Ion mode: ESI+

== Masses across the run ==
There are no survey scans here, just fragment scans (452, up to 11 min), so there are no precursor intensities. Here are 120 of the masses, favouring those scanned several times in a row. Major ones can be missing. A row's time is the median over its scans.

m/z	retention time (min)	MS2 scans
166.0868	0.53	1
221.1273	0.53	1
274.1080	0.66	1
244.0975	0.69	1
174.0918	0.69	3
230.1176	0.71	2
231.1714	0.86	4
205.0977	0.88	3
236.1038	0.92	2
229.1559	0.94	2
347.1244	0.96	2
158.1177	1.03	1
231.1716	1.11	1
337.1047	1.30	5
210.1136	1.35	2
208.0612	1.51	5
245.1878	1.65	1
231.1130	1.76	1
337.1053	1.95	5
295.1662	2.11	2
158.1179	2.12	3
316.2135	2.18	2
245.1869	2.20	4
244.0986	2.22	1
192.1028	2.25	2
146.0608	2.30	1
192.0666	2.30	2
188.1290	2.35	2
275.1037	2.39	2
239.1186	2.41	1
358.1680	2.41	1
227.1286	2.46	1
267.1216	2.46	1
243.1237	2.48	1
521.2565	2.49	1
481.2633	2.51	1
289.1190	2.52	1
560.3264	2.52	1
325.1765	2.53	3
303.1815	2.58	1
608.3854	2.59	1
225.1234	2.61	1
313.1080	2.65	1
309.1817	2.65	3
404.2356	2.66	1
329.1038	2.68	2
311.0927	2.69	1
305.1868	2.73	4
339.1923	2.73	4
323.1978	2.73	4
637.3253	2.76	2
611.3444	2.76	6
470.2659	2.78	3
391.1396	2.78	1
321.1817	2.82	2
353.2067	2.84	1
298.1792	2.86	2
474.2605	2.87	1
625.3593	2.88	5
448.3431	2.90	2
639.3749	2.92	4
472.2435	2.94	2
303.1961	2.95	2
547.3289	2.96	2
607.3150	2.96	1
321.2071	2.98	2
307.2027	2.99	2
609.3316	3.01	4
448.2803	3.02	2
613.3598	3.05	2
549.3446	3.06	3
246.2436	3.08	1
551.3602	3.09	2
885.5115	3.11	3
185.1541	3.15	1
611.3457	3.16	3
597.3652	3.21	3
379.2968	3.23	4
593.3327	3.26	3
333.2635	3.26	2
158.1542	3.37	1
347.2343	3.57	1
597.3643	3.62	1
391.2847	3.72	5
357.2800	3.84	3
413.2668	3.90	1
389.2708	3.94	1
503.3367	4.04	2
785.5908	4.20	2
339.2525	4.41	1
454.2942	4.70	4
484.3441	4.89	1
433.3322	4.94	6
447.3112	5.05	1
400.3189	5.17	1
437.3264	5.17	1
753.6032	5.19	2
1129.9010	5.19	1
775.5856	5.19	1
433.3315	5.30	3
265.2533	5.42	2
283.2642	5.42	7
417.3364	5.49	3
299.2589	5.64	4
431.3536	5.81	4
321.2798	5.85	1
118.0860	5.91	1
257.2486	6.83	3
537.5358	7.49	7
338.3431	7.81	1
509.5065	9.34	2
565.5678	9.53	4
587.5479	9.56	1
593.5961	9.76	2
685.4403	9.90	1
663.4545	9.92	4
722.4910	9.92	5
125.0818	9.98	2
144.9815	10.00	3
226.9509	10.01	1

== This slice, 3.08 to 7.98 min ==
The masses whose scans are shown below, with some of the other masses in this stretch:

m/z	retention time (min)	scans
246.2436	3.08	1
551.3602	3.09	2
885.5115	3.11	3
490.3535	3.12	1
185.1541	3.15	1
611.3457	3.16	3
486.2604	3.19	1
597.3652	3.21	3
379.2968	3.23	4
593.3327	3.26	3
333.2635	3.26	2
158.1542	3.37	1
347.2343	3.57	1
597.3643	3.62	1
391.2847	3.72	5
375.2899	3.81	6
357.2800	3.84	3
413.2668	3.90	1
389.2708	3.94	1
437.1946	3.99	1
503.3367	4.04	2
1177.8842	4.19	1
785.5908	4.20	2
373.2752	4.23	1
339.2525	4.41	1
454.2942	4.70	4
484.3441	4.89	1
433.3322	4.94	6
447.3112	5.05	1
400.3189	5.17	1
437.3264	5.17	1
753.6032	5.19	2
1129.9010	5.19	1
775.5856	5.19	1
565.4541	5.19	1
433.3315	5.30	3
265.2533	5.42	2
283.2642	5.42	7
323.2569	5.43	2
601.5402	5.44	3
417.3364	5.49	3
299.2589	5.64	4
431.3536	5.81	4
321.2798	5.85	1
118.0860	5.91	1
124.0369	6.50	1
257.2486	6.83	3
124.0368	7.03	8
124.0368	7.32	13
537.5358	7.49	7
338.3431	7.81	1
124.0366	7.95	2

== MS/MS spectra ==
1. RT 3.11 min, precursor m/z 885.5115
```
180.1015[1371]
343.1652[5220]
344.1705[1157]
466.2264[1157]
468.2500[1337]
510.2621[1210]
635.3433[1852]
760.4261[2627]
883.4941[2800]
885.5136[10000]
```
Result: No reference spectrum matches. No formula scored well.

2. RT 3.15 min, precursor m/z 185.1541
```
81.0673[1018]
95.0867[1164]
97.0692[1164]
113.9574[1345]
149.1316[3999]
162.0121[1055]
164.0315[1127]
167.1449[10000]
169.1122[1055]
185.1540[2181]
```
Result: C11H21O2+; most likely C11H20O2 as [M+H]+. No structure assigned.

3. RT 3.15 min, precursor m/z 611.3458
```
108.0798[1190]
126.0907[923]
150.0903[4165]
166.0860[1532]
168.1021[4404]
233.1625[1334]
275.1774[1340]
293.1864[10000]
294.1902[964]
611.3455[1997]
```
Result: C33H47N4O7+; most likely C33H46N4O7 as [M+H]+. No structure assigned. Estimated probability 0.81. Likely class: Tetrapyrroles and derivatives.
Peak formulas, by exact mass: 108.0798: C7H10N+ | 126.0907: C7H12NO+ | 150.0903: C9H12NO+ | 166.0860: C9H12NO2+ | 168.1021: C9H14NO2+ | 275.1774: C21H23+ | 293.1864: C16H25N2O3+ | 611.3455: C33H47N4O7+ precursor

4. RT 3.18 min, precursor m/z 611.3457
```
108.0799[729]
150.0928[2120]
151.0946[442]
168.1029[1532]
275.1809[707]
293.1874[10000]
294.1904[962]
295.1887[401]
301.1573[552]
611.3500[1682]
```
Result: C33H47N4O7+; most likely C33H46N4O7 as [M+H]+. No structure assigned. Estimated probability 0.79. Likely class: Tetrapyrroles and derivatives. This scan alone may not settle the call.
Peak formulas, by exact mass: 108.0799: C7H10N+ | 275.1809: C21H23+ | 293.1874: C16H25N2O3+ | 301.1573: C22H21O+ | 611.3500: C33H47N4O7+ precursor

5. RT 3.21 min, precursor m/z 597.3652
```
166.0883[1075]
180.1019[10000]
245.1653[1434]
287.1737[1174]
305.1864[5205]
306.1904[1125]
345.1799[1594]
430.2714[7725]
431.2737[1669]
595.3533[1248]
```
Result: [M+H]+ of C33H48N4O6; best candidate, uncertain: Stercobilinogen, CCC1C(=O)NC(Cc2[nH]c(Cc3[nH]c(CC4NC(=O)C(C)C4CC)c(C)c3CCC(=O)O)c(CCC(=O)O)c2C)C1C. Estimated probability 0.67.
Possible structures for C33H48N4O6 [M+H]+ (probability): Stercobilinogen, CCC1C(=O)NC(Cc2[nH]c(Cc3[nH]c(CC4NC(=O)C(C)C4CC)c(C)c3CCC(=O)O)c(CCC(=O)O)c2C)C1C 0.67 | none of these 0.33
Peak formulas, by exact mass: 180.1019: C10H14NO2+ | 245.1653: C15H21N2O+ | 287.1737: C17H23N2O2+ | 305.1864: C17H25N2O3+ | 345.1799: C19H25N2O4+

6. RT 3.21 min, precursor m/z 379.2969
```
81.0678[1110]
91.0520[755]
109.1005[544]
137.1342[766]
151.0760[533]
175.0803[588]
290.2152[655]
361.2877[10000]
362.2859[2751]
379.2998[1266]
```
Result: Ion formula probably C22H39N2O3+. This scan alone may not settle the call.

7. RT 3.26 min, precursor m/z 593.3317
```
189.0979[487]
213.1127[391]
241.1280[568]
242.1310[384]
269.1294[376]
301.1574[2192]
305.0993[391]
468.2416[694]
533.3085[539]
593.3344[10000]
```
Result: Ion formula probably C33H45N4O6+. This scan alone may not settle the call. Estimated probability 0.72.
Possible structures for C33H44N4O6 [M+H]+ (probability): Urobilinogen, CCC1=C(C)C(Cc2[nH]c(Cc3[nH]c(CC4NC(=O)C(C)=C4CC)c(C)c3CCC(=O)O)c(CCC(=O)O)c2C)NC1=O 0.12 | none of these 0.88
Peak formulas, by exact mass: 189.0979: C6H13N4O3+ | 241.1280: C10H17N4O3+ | 242.1310: C16H18O2+• | 269.1294: C16H17N2O2+ | 301.1574: C22H21O+ | 305.0993: C14H15N3O5+• | 468.2416: C30H32N2O3+• | 533.3085: C31H41N4O4+ (C2H4O2 lost) | 593.3344: C33H45N4O6+ precursor

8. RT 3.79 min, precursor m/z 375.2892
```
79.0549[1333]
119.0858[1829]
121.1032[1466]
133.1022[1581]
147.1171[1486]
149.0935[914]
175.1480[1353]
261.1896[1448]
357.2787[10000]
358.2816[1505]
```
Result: Ion formula C24H39O3+; adduct and structure open. Estimated probability 1.00. Likely class: Steroids and steroid derivatives.
Peak formulas, by exact mass: 79.0549: C6H7+ | 119.0858: C9H11+ | 147.1171: C11H15+ | 175.1480: C13H19+ | 357.2787: C24H37O2+ (H2O lost)

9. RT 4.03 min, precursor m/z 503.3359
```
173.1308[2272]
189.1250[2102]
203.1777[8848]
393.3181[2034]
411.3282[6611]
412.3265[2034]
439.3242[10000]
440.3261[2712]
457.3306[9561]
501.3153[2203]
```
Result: Ion formula C30H47O6+; adduct and structure open. This scan alone may not settle the call.

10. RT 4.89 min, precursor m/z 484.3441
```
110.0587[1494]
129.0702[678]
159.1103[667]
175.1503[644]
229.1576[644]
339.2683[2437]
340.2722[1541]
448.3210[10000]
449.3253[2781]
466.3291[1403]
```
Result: Ion formula C30H46NO4+; adduct and structure open. This scan alone may not settle the call. Estimated probability 0.90.
Possible structures for C30H45NO4 [M+H]+ (probability): CC(CCC(=O)Nc1ccccc1)C1CCC2C3C(O)CC4CC(O)CCC4(C)C3CC(O)C12C 0.19 | none of these 0.81
Peak formulas, by exact mass: 129.0702: C10H9+ | 229.1576: C16H21O+ | 339.2683: C24H35O+ | 448.3210: C30H42NO2+ (2 H2O lost) | 466.3291: C30H44NO3+ (H2O lost)

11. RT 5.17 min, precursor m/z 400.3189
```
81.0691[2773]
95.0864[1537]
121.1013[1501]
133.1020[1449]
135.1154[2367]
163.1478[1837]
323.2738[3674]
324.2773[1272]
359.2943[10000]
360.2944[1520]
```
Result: Ion formula C26H42NO2+; adduct and structure open. Estimated probability 0.97. Likely class: Steroids and steroid derivatives.
Peak formulas, by exact mass: 81.0691: C6H9+ | 95.0864: C7H11+ | 121.1013: C9H13+ | 133.1020: C10H13+ | 163.1478: C12H19+ | 323.2738: C24H35+ (C2H7NO2 lost) | 359.2943: C24H39O2+ (C2H3N lost)

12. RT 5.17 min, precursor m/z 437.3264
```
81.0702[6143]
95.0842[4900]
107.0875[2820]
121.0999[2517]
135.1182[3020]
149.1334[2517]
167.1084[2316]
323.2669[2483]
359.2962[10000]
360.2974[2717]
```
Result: Ion formula probably C26H45O5+. This scan alone may not settle the call.

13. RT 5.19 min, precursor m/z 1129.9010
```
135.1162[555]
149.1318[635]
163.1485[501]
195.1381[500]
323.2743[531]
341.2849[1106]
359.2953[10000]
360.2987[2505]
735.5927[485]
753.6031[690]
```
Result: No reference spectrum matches. No formula scored well. Small ions: 163.1485 C12H19+, 149.1318 C11H17+, 135.1162 C10H15+.

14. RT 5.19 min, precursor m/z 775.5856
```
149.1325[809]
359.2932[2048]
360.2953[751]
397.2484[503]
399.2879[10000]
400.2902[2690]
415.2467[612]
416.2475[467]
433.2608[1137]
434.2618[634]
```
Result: Ion formula C48H80NaO6+; adduct and structure open. Estimated probability 1.00. Likely class: Steroids and steroid derivatives.
Peak formulas, by exact mass: 149.1325: C11H17+ | 433.2608: C25H37O6+

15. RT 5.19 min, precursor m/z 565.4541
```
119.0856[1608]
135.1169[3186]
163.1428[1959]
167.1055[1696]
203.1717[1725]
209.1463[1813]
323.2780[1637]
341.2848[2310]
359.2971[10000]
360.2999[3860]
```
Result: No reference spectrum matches. No formula scored well. Small ions: 163.1428 C7H19N2O2+, 135.1169 C10H15+, 119.0856 C9H11+.

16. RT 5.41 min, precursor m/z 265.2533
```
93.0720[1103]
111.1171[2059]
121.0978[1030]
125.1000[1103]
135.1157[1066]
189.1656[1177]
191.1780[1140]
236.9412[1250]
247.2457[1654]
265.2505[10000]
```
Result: Ion formula C18H33O+; adduct and structure open. Possibly formed in the source.

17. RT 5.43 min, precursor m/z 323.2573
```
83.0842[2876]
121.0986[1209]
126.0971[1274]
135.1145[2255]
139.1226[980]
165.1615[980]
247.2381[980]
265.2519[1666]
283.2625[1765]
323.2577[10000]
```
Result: Ion formula probably C20H35O3+.

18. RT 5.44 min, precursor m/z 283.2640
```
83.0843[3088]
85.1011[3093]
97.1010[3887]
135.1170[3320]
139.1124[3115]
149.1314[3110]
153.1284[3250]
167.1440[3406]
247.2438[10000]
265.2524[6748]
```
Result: Ion formula C18H35O2+; adduct and structure open. Possibly formed in the source. Estimated probability 1.00.
Peak formulas, by exact mass: 85.1011: C6H13+ | 97.1010: C7H13+ | 135.1170: C10H15+ | 139.1124: C9H15O+ | 149.1314: C11H17+ | 167.1440: C11H19O+ | 265.2524: C18H33O+ (H2O lost)

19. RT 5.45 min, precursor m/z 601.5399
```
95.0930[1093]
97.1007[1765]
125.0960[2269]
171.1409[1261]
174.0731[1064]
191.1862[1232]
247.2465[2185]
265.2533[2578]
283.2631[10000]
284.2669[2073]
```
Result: Ion formula probably C36H73O6+. Estimated probability 0.83.
Peak formulas, by exact mass: 97.1007: C7H13+ | 125.0960: C8H13O+ | 265.2533: C18H33O+ | 283.2631: C18H35O2+

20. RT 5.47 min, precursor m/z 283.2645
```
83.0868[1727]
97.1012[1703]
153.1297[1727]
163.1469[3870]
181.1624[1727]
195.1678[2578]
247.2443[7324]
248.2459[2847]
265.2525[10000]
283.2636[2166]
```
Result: Ion formula C18H35O2+; adduct and structure open. Possibly formed in the source.

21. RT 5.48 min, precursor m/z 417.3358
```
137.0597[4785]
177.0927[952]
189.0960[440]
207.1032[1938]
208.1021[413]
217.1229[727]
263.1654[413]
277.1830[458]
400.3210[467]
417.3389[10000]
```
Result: Ion formula C27H45O3+; adduct and structure open. Estimated probability 0.94.
Possible structures for C27H46O4 [M+H-H2O]+ (probability): [16]-Gingerol, CCCCCCCCCCCCCCCC(O)CC(=O)CCc1ccc(O)c(OC)c1 0.21 | none of these 0.79
Peak formulas, by exact mass: 137.0597: C8H9O2+ | 217.1229: C14H17O2+ | 263.1654: C16H23O3+ | 417.3389: C27H45O3+ precursor

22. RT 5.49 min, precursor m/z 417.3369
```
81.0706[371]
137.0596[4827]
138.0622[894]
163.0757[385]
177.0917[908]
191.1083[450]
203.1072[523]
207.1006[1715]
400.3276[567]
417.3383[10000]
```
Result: Ion formula probably C27H45O3+. Estimated probability 0.88.
Peak formulas, by exact mass: 81.0706: C6H9+ | 137.0596: C8H9O2+ | 163.0757: C10H11O2+ | 177.0917: C11H13O2+ | 203.1072: C13H15O2+ | 207.1006: C12H15O3+ | 417.3383: C27H45O3+ precursor

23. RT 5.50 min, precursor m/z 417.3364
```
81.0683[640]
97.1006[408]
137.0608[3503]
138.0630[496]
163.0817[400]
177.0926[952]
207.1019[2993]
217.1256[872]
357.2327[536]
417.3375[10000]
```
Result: Ion formula C27H45O3+; adduct and structure open. This scan alone may not settle the call.

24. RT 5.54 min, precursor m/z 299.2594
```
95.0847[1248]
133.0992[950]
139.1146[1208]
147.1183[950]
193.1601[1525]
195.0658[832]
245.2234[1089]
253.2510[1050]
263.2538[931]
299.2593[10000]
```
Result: Ion formula probably C18H35O3+.

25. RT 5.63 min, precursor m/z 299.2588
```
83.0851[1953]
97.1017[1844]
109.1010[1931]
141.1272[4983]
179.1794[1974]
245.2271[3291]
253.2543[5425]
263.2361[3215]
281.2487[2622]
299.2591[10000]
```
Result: C18H35O3+; most likely C18H34O3 as [M+H]+. No structure assigned. Estimated probability 0.87.
Possible structures for C18H34O3 [M+H]+ (probability): 10-Oxooctadecanoic acid, CCCCCCCCC(=O)CCCCCCCCC(=O)O 0.26 | FA 18:1+1O, CCCCCCCCC1OC1CCCCCCCC(=O)O 0.05 | none of these 0.69
Peak formulas, by exact mass: 83.0851: C6H11+ | 97.1017: C7H13+ | 109.1010: C8H13+ | 141.1272: C9H17O+ | 179.1794: C13H23+ | 245.2271: C18H29+ (3 H2O lost) | 263.2361: C18H31O+ (2 H2O lost) | 281.2487: C18H33O2+ (H2O lost) | 299.2591: C18H35O3+ precursor

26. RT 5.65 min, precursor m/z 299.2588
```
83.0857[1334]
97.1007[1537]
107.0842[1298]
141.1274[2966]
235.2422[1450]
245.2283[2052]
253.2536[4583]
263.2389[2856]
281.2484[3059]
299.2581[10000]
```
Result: C18H35O3+; most likely C18H34O3 as [M+H]+. No structure assigned. Estimated probability 0.86.
Possible structures for C18H34O3 [M+H]+ (probability): 10-Oxooctadecanoic acid, CCCCCCCCC(=O)CCCCCCCCC(=O)O 0.26 | FA 18:1+1O, CCCCCCCCC1OC1CCCCCCCC(=O)O 0.05 | none of these 0.69
Peak formulas, by exact mass: 83.0857: C6H11+ | 97.1007: C7H13+ | 141.1274: C9H17O+ | 235.2422: C17H31+ (CH2O2 + H2O lost) | 253.2536: C17H33O+ (CH2O2 lost) | 281.2484: C18H33O2+ (H2O lost) | 299.2581: C18H35O3+ precursor

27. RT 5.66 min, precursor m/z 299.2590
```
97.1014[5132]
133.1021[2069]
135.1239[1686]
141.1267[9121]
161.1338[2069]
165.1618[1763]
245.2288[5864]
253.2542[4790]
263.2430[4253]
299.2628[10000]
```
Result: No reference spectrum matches. No formula scored well. Neutral losses: CH2O2 to 253.2542. Small ions: 97.1014 C7H13+.

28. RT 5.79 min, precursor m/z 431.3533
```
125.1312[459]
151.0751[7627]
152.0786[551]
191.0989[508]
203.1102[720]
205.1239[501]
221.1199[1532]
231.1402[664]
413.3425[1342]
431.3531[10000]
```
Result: Ion formula probably C28H47O3+. This scan alone may not settle the call. Estimated probability 0.88.
Peak formulas, by exact mass: 151.0751: C9H11O2+ | 413.3425: C28H45O2+ (H2O lost) | 431.3531: C28H47O3+ precursor

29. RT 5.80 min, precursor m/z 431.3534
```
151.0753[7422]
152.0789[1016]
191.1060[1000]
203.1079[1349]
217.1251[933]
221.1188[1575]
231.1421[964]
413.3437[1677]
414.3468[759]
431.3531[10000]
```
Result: Ion formula probably C28H47O3+. This scan alone may not settle the call. Estimated probability 0.83.
Peak formulas, by exact mass: 151.0753: C9H11O2+ | 191.1060: C12H15O2+ | 203.1079: C13H15O2+ | 413.3437: C28H45O2+ (H2O lost) | 431.3531: C28H47O3+ precursor

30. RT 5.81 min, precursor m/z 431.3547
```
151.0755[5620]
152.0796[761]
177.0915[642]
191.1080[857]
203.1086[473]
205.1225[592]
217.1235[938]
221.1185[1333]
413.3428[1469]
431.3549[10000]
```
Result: C28H47O3+; most likely C28H46O3 as [M+H]+. No structure assigned. Estimated probability 0.82. Likely class: Prenol lipids.
Possible structures for C28H46O3 [M+H]+ (probability): Cc1c(O)cc2c(c1C)OC(C)(C(=O)CCC(C)CCCC(C)CCCC(C)C)CC2 (in silico) 0.08 | Cc1c(O)cc2c(c1C)OC(C)(CCCC(C)CCCC(C)CCCC(C)C)CC2=O 0.04 | none of these 0.88
Peak formulas, by exact mass: 151.0755: C9H11O2+ | 177.0915: C11H13O2+ | 205.1225: C13H17O2+ | 217.1235: C14H17O2+ | 221.1185: C13H17O3+ | 413.3428: C28H45O2+ (H2O lost) | 431.3549: C28H47O3+ precursor

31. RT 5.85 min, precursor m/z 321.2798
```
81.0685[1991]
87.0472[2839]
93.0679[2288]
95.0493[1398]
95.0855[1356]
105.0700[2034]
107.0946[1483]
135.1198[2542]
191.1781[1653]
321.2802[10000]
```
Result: Ion formula probably C21H37O2+.

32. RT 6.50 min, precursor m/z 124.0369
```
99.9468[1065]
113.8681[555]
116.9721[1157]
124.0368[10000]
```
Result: Ion formula probably C4H7NNaO2+. This scan alone may not settle the call.

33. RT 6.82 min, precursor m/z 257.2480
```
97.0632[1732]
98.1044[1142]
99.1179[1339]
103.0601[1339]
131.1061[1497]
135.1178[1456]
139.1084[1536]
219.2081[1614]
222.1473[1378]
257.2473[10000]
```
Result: Ion formula probably C16H33O2+.

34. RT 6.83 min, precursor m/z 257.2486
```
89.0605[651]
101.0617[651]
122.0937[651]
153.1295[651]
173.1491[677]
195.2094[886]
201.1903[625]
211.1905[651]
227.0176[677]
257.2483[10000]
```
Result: Ion formula probably C16H33O2+. This scan alone may not settle the call.

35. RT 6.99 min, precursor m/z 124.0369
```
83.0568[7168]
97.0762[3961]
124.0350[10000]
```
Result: Ion formula probably C4H7NNaO2+. This scan alone may not settle the call.

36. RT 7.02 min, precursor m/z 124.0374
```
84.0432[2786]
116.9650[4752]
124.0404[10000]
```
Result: Ion formula probably C6H6NO2+.

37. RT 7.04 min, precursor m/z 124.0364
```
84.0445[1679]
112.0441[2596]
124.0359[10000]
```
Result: Ion formula probably C4H7NNaO2+. This scan alone may not settle the call.

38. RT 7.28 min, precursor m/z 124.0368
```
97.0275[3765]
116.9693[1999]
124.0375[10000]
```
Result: Ion formula probably C4H7NNaO2+. This scan alone may not settle the call.

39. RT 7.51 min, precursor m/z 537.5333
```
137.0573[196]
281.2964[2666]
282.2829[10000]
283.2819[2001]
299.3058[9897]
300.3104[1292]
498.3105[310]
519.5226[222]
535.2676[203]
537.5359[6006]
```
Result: Ion formula C34H69N2O2+; adduct and structure open. This scan alone may not settle the call.

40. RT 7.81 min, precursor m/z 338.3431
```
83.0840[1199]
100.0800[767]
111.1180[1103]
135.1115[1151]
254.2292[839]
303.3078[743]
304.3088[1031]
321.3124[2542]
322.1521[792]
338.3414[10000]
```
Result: Ion formula probably C22H44NO+. This scan alone may not settle the call.

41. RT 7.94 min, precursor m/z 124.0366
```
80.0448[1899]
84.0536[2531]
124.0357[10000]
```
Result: Ion formula probably C4H7NNaO2+. This scan alone may not settle the call.

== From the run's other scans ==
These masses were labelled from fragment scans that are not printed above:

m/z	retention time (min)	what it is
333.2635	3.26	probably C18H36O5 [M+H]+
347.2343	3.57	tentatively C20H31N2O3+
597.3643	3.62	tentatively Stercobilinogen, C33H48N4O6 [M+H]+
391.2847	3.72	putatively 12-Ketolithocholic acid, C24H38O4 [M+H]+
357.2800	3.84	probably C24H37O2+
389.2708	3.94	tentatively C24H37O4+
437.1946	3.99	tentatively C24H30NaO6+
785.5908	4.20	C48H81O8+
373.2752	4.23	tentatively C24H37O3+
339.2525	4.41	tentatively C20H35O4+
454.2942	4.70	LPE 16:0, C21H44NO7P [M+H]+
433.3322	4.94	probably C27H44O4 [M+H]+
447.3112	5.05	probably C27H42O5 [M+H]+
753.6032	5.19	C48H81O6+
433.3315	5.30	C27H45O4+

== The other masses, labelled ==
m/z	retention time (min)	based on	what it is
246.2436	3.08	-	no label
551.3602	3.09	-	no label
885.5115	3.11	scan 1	no label
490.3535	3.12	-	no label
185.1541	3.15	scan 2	probably C11H20O2 [M+H]+
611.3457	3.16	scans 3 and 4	probably C33H46N4O7 [M+H]+
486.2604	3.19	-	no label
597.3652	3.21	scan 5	tentatively Stercobilinogen, C33H48N4O6 [M+H]+
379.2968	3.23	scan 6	tentatively C22H39N2O3+
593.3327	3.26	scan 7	tentatively C33H45N4O6+
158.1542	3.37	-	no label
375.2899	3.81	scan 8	C24H39O3+
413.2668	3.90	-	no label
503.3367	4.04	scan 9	probably C30H47O6+
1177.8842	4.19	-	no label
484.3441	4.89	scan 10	probably C30H46NO4+
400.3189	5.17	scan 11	C26H42NO2+
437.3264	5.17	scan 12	tentatively C26H45O5+
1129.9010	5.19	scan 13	no label
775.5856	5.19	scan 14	C48H80NaO6+
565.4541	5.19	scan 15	no label
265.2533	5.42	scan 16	probably C18H33O+
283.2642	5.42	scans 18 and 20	C18H35O2+
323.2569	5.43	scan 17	tentatively C20H35O3+
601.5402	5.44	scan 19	tentatively C36H73O6+
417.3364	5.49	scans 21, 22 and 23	C27H45O3+
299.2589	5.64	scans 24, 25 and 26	probably C18H34O3 [M+H]+
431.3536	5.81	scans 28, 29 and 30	probably C28H46O3 [M+H]+
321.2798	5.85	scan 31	tentatively C21H37O2+
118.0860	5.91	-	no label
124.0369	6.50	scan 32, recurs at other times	tentatively C4H7NNaO2+ (perhaps background, or a peak's tail)
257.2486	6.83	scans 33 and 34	tentatively C16H33O2+
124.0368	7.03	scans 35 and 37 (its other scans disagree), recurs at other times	tentatively C4H7NNaO2+ (perhaps background, or a peak's tail)
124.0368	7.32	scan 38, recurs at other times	tentatively C4H7NNaO2+ (perhaps background, or a peak's tail)
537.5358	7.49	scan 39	probably C34H69N2O2+
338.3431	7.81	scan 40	tentatively C22H44NO+
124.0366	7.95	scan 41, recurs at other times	tentatively C4H7NNaO2+ (perhaps background, or a peak's tail)